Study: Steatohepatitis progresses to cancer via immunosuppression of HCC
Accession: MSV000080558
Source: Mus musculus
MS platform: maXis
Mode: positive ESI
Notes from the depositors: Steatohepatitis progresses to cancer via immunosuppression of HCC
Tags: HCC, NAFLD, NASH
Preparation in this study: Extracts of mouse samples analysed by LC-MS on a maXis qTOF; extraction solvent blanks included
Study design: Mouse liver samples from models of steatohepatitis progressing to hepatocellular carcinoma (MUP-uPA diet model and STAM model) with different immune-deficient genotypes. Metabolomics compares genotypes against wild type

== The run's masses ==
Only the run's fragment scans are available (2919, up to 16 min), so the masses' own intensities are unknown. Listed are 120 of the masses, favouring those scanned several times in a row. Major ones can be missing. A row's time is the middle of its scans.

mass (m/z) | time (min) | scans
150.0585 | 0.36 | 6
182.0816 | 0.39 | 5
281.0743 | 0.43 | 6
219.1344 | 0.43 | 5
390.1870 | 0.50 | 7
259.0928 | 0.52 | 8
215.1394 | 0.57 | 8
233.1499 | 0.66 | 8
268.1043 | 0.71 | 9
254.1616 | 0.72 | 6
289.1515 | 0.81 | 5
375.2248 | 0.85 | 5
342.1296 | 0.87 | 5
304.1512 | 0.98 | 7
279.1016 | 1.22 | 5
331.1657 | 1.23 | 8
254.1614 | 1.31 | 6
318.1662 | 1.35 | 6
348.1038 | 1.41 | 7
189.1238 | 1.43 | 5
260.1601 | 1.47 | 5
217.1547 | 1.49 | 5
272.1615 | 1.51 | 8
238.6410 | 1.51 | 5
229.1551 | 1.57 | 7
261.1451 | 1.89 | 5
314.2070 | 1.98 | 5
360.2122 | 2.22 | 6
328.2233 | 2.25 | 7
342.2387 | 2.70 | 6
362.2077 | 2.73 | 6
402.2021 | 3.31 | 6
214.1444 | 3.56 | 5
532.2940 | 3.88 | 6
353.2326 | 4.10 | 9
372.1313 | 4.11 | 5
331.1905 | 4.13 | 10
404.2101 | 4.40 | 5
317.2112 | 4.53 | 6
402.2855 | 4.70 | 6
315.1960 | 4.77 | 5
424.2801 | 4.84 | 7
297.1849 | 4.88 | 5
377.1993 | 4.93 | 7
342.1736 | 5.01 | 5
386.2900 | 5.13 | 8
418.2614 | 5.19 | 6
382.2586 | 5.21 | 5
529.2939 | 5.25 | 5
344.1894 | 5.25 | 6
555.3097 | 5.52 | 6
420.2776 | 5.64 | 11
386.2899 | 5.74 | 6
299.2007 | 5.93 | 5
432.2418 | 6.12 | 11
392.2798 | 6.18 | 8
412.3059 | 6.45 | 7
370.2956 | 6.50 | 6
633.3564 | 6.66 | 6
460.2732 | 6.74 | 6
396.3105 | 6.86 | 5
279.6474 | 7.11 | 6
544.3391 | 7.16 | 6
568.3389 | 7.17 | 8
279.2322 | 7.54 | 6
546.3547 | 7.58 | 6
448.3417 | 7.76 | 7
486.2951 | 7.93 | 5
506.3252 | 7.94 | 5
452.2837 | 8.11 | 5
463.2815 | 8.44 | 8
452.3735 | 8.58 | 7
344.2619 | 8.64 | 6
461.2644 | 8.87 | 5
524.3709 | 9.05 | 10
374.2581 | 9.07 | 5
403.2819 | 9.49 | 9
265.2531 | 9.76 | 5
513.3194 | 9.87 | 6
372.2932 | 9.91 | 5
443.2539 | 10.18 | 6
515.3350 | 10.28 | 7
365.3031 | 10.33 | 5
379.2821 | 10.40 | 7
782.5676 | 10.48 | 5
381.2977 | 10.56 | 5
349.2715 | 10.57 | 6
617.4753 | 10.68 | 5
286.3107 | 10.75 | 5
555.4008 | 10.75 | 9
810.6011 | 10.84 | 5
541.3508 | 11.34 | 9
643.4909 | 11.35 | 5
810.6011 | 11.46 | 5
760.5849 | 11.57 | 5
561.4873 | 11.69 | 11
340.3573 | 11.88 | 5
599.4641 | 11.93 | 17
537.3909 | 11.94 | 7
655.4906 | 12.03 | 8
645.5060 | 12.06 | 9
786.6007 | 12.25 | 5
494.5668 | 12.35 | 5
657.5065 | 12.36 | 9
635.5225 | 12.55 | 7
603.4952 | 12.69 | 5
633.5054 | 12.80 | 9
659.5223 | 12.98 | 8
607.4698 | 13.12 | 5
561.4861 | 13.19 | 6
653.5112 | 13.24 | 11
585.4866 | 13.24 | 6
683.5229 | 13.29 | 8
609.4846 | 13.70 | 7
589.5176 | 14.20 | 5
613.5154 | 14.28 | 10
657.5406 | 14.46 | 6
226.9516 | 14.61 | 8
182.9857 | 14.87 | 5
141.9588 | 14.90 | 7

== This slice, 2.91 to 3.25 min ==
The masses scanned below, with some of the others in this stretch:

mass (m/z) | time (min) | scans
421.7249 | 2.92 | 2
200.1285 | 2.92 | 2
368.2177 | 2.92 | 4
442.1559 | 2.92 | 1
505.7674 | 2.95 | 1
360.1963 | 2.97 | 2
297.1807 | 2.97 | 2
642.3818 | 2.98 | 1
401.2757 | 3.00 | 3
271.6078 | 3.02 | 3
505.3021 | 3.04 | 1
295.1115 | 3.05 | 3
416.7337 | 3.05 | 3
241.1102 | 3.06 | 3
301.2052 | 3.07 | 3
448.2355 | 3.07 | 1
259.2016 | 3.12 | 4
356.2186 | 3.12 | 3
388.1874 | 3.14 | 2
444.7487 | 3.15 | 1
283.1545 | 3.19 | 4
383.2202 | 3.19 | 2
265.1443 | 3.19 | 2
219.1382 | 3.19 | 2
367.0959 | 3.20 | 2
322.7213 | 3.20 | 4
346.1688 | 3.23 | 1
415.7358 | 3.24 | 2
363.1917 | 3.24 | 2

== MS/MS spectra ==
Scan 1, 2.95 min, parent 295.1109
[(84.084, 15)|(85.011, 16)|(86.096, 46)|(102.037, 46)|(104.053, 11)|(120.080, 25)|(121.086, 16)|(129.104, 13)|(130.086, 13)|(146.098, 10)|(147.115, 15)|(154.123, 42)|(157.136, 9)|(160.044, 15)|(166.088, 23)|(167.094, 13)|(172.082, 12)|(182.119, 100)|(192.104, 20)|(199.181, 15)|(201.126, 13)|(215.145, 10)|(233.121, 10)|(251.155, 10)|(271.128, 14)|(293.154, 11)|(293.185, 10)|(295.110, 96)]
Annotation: The ion is C14H19N2O3S+. A better scan would help confirm this.

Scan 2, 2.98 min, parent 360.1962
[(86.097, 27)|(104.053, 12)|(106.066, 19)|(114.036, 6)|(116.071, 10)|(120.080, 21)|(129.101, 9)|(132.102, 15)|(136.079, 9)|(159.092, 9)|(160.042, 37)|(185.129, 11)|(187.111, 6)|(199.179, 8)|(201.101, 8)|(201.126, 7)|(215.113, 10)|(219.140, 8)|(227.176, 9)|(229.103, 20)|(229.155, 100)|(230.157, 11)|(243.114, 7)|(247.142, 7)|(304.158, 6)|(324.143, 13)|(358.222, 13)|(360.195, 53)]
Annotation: C16H30N3O4S+; most likely C16H29N3O4S as [M+H]+. No structure assigned. A better scan would help confirm this.
Annotated peaks:
m/z 86.097 C5H12N+
m/z 104.053 C4H10NS+
m/z 116.071 C5H10NO2+
m/z 120.080 C8H10N+
m/z 132.102 C6H14NO2+
m/z 136.079 C5H14NOS+
m/z 159.092 C10H11N2+
m/z 160.042 C6H10NO2S+
m/z 185.129 C9H17N2O2+ (C7H13NO2S lost)
m/z 227.176 C12H23N2O2+ (C4H7NO2S lost)
m/z 229.155 C11H21N2O3+ (C5H9NOS lost)
m/z 247.142 C14H19N2O2+
m/z 304.158 C14H26NO4S+ (C2H4N2 lost)
m/z 360.195 C16H30N3O4S+ (precursor)

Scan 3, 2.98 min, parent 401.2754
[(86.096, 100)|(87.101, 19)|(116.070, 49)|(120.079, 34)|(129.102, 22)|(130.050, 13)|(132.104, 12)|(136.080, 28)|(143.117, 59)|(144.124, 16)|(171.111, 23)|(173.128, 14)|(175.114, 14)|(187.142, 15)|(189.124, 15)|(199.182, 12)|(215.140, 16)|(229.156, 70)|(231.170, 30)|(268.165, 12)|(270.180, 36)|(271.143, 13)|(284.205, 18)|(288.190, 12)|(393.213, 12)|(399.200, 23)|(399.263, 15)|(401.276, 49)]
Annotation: Tentative composition C19H37N4O5+.
Annotated peaks:
m/z 86.096 C5H12N+
m/z 116.070 C5H10NO2+
m/z 129.102 C6H13N2O+
m/z 130.050 C5H8NO3+
m/z 143.117 C7H15N2O+
m/z 173.128 C8H17N2O2+
m/z 189.124 C8H17N2O3+
m/z 199.182 C11H23N2O+
m/z 215.140 C10H19N2O3+ (C9H18N2O2 lost)
m/z 229.156 C11H21N2O3+ (C8H16N2O2 lost)
m/z 231.170 C11H23N2O3+ (C8H14N2O2 lost)
m/z 268.165 C13H22N3O3+ (C6H15NO2 lost)
m/z 270.180 C13H24N3O3+ (C6H13NO2 lost)
m/z 271.143 C13H21NO5+•
m/z 288.190 C13H26N3O4+ (C6H11NO lost)
m/z 401.276 C19H37N4O5+ (precursor)

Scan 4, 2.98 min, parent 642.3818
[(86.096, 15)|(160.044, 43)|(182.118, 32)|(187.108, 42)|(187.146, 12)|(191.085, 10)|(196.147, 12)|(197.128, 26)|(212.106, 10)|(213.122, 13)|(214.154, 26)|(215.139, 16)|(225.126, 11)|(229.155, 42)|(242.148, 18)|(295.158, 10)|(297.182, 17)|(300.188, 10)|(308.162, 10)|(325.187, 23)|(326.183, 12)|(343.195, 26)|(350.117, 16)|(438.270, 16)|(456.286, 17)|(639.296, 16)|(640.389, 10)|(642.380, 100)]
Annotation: C29H52N7O9+; most likely C29H51N7O9 as [M+H]+. No structure assigned. A better scan would help confirm this.
Annotated peaks:
m/z 86.096 C5H12N+
m/z 182.118 C10H16NO2+
m/z 187.108 C8H15N2O3+
m/z 191.085 C15H11+
m/z 197.128 C10H17N2O2+
m/z 212.106 C14H14NO+
m/z 215.139 C10H19N2O3+
m/z 225.126 C14H15N3+•
m/z 229.155 C11H21N2O3+
m/z 242.148 C9H18N6O2+•
m/z 300.188 C9H26N5O6+
m/z 456.286 C26H38N3O4+
m/z 642.380 C29H52N7O9+ (precursor)

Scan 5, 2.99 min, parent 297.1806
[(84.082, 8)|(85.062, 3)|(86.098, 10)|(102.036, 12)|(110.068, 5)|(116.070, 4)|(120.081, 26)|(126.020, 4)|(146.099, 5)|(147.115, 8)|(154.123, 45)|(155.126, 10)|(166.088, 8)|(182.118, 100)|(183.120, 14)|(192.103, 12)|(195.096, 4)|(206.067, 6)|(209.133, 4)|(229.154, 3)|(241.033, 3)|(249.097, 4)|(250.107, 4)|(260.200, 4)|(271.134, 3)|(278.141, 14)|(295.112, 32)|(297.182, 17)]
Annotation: C15H25N2O4+; most likely C15H24N2O4 as [M+H]+. No structure assigned. A better scan would help confirm this.
Annotated peaks:
m/z 84.082 C5H10N+
m/z 120.081 C8H10N+ (C7H15NO4 lost)
m/z 154.123 C9H16NO+ (C6H9NO3 lost)
m/z 182.118 C10H16NO2+ (C5H9NO2 lost)
m/z 297.182 C15H25N2O4+ (precursor)

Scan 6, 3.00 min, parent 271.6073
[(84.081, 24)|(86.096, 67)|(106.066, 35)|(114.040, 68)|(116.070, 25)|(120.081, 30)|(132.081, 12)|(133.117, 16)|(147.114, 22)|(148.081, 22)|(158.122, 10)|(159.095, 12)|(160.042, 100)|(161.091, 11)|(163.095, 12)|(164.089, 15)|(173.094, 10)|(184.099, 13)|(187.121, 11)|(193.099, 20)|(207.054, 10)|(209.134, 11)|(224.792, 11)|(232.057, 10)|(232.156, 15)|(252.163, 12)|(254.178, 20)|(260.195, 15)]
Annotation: Unassigned.

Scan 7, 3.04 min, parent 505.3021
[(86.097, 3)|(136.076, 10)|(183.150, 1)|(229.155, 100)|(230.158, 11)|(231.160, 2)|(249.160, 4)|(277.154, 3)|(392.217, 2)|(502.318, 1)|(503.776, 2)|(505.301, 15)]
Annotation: Tentatively CCC(C)C(NC(=O)C1CCCN1C(=O)C(NC(=O)C(N)Cc1ccc(O)cc1)C(C)CC)C(=O)O or a related isomer (C26H40N4O6, [M+H]+). Likely class: Polypeptides.
Annotated peaks:
m/z 136.076 C8H10NO+
m/z 229.155 C11H21N2O3+
m/z 249.160 C14H21N2O2+
m/z 505.301 C26H41N4O6+ (precursor)
Structure candidates for C26H40N4O6 [M+H]+, most likely first:
CCC(C)C(NC(=O)C1CCCN1C(=O)C(NC(=O)C(N)Cc1ccc(O)cc1)C(C)CC)C(=O)O (0.38)
CCC(C)C(NC(=O)C1CCCN1C(=O)C(CC(C)C)NC(=O)C(N)Cc1ccc(O)cc1)C(=O)O (in silico) (0.03)
CCC(C)C(NC(=O)C(N)Cc1ccc(O)cc1)C(=O)N1CCCC1C(=O)NC(CC(C)C)C(=O)O (in silico) (0.03)
none of these (0.56)

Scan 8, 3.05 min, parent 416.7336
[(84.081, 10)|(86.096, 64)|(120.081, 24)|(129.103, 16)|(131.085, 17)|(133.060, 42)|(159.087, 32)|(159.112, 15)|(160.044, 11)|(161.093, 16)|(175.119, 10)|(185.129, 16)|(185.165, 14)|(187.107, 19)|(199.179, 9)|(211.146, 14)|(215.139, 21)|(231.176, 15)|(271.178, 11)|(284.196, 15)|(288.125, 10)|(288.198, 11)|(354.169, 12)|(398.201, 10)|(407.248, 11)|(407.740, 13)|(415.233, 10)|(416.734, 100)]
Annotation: By mass alone: 131.085 C10H11+, 129.103 C6H13N2O+, 120.081 C8H10N+, 86.096 C5H12N+, 84.081 C5H10N+. Possible markers: 120.081 (phenylalanine immonium), 86.096 (leucine or isoleucine immonium).

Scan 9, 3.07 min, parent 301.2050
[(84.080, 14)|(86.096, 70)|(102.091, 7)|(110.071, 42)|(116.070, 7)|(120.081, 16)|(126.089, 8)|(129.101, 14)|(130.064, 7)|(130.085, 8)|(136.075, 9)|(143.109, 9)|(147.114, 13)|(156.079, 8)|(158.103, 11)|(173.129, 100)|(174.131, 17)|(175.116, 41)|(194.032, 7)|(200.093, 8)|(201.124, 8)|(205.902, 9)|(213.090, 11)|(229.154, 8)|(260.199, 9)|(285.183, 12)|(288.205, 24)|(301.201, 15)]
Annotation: By mass alone: 86.096 C5H12N+, 84.080 C5H10N+. Possible markers: 86.096 (leucine or isoleucine immonium).

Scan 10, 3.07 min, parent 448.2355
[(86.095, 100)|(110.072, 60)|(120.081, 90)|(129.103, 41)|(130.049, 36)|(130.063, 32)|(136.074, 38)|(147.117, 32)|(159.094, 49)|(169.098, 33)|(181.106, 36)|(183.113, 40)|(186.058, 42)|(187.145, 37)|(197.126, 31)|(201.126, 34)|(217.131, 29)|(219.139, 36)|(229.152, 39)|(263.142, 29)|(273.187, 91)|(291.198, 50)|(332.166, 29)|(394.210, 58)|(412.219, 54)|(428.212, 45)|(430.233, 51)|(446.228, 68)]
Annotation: By mass alone: 147.117 C11H15+, 129.103 C6H13N2O+, 120.081 C8H10N+. Possible markers: 120.081 (phenylalanine immonium).

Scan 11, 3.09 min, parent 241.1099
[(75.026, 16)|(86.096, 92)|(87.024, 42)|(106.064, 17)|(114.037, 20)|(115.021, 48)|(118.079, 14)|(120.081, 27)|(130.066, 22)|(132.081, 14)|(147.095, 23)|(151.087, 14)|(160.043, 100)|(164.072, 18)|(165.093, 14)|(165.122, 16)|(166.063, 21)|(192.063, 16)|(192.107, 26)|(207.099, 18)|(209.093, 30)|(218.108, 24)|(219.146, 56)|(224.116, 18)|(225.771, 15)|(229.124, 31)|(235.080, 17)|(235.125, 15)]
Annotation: By mass alone: 132.081 C9H10N+, 130.066 C9H8N+, 120.081 C8H10N+, 86.096 C5H12N+. Possible markers: 130.066 (indole methylene), 120.081 (phenylalanine immonium), 86.096 (leucine or isoleucine immonium).

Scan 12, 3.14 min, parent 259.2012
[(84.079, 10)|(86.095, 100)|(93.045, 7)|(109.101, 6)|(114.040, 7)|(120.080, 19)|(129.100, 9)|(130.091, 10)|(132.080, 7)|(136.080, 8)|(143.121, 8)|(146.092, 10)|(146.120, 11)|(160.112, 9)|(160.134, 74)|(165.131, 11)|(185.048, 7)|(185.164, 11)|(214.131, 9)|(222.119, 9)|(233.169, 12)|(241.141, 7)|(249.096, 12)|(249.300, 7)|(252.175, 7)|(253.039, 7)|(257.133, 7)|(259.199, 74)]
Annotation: By mass alone: 160.134 C8H18NO2+, 109.101 C8H13+.

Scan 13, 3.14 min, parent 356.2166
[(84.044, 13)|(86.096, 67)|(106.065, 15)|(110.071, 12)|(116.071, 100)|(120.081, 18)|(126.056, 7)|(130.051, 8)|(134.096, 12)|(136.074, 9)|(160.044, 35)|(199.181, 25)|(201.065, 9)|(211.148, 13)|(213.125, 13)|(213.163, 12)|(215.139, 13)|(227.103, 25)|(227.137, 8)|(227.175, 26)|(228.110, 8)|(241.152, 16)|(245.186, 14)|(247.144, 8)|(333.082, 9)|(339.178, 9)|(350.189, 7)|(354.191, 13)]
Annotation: Tentative composition C17H30N3O5+. A better scan would help confirm this.
Annotated peaks:
m/z 84.044 C4H6NO+
m/z 86.096 C5H12N+
m/z 106.065 C7H8N+
m/z 110.071 C5H8N3+
m/z 116.071 C5H10NO2+
m/z 120.081 C8H10N+
m/z 126.056 C6H8NO2+
m/z 130.051 C5H8NO3+
m/z 134.096 C9H12N+
m/z 199.181 C11H23N2O+ (C6H7NO4 lost)
m/z 211.148 C16H19+
m/z 213.163 C16H21+
m/z 215.139 C10H19N2O3+ (C7H11NO2 lost)
m/z 227.103 C10H15N2O4+ (C7H15NO lost)
m/z 227.175 C12H23N2O2+ (C5H7NO3 lost)
m/z 245.186 C12H25N2O3+ (C5H5NO2 lost)
m/z 247.144 C14H19N2O2+

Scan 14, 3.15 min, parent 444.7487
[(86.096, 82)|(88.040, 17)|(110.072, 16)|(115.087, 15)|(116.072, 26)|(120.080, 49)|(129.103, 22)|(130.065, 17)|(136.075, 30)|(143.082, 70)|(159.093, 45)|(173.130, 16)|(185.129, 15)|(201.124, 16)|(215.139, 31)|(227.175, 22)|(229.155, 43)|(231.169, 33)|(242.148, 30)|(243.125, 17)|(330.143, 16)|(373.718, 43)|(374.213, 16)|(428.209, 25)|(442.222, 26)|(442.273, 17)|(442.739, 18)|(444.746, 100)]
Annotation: By mass alone: 130.065 C9H8N+, 115.087 C5H11N2O+, 88.040 C3H6NO2+, 86.096 C5H12N+. Possible markers: 130.065 (indole methylene), 86.096 (leucine or isoleucine immonium).

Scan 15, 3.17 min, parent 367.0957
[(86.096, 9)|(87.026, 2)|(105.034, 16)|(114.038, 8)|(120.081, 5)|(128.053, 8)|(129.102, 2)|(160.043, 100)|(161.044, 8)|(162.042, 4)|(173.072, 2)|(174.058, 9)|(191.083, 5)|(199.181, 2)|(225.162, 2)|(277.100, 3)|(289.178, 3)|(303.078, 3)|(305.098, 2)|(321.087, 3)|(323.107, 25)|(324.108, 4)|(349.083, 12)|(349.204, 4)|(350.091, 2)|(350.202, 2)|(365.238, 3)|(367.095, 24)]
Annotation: C16H19N2O6S+; most likely C16H18N2O6S as [M+H]+. No structure assigned.
Annotated peaks:
m/z 86.096 C5H12N+
m/z 105.034 C7H5O+
m/z 114.038 C5H8NS+
m/z 120.081 C8H10N+
m/z 128.053 C6H10NS+
m/z 160.043 C6H10NO2S+
m/z 174.058 C7H12NO2S+ (C9H7NO4 lost)
m/z 323.107 C15H19N2O4S+ (CO2 lost)
m/z 349.083 C16H17N2O5S+ (H2O lost)
m/z 367.095 C16H19N2O6S+ (precursor)
Structure candidates for C16H18N2O6S [M+H]+, most likely first:
CC1(C)SC(C(NC(=O)C(=O)c2ccccc2)C(=O)O)NC1C(=O)O (in silico) (0.15)
CC1(C)SC(C(=O)C(NC(=O)c2ccccc2)C(=O)O)NC1C(=O)O (in silico) (0.06)
none of these (0.79)

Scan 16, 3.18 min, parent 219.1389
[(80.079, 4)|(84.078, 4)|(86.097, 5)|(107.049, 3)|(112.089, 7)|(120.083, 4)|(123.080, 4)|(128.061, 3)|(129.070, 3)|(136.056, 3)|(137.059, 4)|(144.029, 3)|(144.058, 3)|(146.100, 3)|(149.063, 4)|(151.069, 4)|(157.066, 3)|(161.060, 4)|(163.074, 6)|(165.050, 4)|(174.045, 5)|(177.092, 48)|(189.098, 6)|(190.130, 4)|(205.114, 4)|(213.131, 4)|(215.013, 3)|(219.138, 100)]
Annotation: Precursor loses C3H6 to 177.092. By mass alone: 129.070 C10H9+, 86.097 C5H12N+.

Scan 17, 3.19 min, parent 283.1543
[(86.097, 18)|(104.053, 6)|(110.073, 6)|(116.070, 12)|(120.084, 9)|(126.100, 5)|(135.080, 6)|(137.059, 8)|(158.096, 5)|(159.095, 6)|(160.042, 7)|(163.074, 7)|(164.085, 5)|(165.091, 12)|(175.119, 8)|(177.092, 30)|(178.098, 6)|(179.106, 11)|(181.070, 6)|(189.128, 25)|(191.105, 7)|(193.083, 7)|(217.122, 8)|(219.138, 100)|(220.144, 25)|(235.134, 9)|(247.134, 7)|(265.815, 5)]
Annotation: Precursor loses CH2O2 + H2O to 219.138. By mass alone: 158.096 C11H12N+, 86.097 C5H12N+. Possible markers: 86.097 (leucine or isoleucine immonium).

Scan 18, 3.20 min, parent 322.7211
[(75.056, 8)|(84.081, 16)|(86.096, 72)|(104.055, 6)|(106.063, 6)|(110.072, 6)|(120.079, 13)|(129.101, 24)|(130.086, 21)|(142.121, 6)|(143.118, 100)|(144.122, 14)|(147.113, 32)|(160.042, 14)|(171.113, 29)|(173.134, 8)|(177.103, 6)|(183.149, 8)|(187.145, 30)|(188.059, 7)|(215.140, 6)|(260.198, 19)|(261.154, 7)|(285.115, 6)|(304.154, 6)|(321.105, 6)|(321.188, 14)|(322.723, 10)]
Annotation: By mass alone: 86.096 C5H12N+, 84.081 C5H10N+, 75.056 C2H7N2O+. Possible markers: 86.096 (leucine or isoleucine immonium), 84.081 (lysine or pipecolate immonium).

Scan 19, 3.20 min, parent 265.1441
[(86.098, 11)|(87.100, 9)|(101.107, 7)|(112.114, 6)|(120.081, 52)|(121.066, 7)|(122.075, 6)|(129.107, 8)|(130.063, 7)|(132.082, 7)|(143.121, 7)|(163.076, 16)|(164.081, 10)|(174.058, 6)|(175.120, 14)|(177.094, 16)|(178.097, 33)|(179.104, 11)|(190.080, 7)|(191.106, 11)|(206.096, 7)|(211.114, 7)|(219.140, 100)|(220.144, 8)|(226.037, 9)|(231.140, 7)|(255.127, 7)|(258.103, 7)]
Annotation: Precursor loses CH2O2 to 219.140. By mass alone: 121.066 C8H9O+, 120.081 C8H10N+, 101.107 C5H13N2+, 86.098 C5H12N+. Possible markers: 120.081 (phenylalanine immonium).

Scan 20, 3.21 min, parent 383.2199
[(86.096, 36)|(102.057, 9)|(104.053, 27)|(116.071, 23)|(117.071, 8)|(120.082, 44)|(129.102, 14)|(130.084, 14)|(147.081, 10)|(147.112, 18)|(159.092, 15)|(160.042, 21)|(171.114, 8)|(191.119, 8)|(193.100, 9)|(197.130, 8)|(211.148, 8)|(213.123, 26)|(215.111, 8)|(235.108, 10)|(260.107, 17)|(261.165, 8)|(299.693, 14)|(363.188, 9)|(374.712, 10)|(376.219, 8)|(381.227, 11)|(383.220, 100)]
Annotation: By mass alone: 117.071 C9H9+, 116.071 C5H10NO2+, 86.096 C5H12N+. Possible markers: 86.096 (leucine or isoleucine immonium).

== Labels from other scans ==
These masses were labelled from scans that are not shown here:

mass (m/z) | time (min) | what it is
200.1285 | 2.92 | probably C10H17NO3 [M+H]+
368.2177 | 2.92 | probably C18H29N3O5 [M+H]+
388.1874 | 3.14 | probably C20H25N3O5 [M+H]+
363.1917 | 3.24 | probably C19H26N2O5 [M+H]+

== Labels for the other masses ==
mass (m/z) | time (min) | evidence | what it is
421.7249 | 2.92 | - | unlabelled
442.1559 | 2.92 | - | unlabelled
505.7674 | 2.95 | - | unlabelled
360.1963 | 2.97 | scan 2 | probably C16H29N3O4S [M+H]+
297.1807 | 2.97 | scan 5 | probably C15H24N2O4 [M+H]+
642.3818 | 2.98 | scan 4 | probably C29H51N7O9 [M+H]+
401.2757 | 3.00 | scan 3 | tentatively C19H37N4O5+
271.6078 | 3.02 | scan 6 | unlabelled
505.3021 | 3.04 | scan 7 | tentatively CCC(C)C(NC(=O)C1CCCN1C(=O)C(NC(=O)C(N)Cc1ccc(O)cc1)C(C)CC)C(=O)O or an isomer, C26H40N4O6 [M+H]+
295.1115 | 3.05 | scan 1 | probably C14H19N2O3S+
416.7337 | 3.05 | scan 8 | unlabelled
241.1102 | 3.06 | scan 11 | unlabelled
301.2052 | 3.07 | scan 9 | unlabelled
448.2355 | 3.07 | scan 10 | unlabelled
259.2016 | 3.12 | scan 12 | unlabelled
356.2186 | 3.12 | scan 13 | tentatively C17H30N3O5+
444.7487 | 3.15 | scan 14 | unlabelled
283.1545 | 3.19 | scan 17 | unlabelled
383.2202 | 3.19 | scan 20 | unlabelled
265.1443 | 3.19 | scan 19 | unlabelled
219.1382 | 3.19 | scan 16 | unlabelled
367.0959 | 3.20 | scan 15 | probably C16H18N2O6S [M+H]+
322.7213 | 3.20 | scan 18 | unlabelled
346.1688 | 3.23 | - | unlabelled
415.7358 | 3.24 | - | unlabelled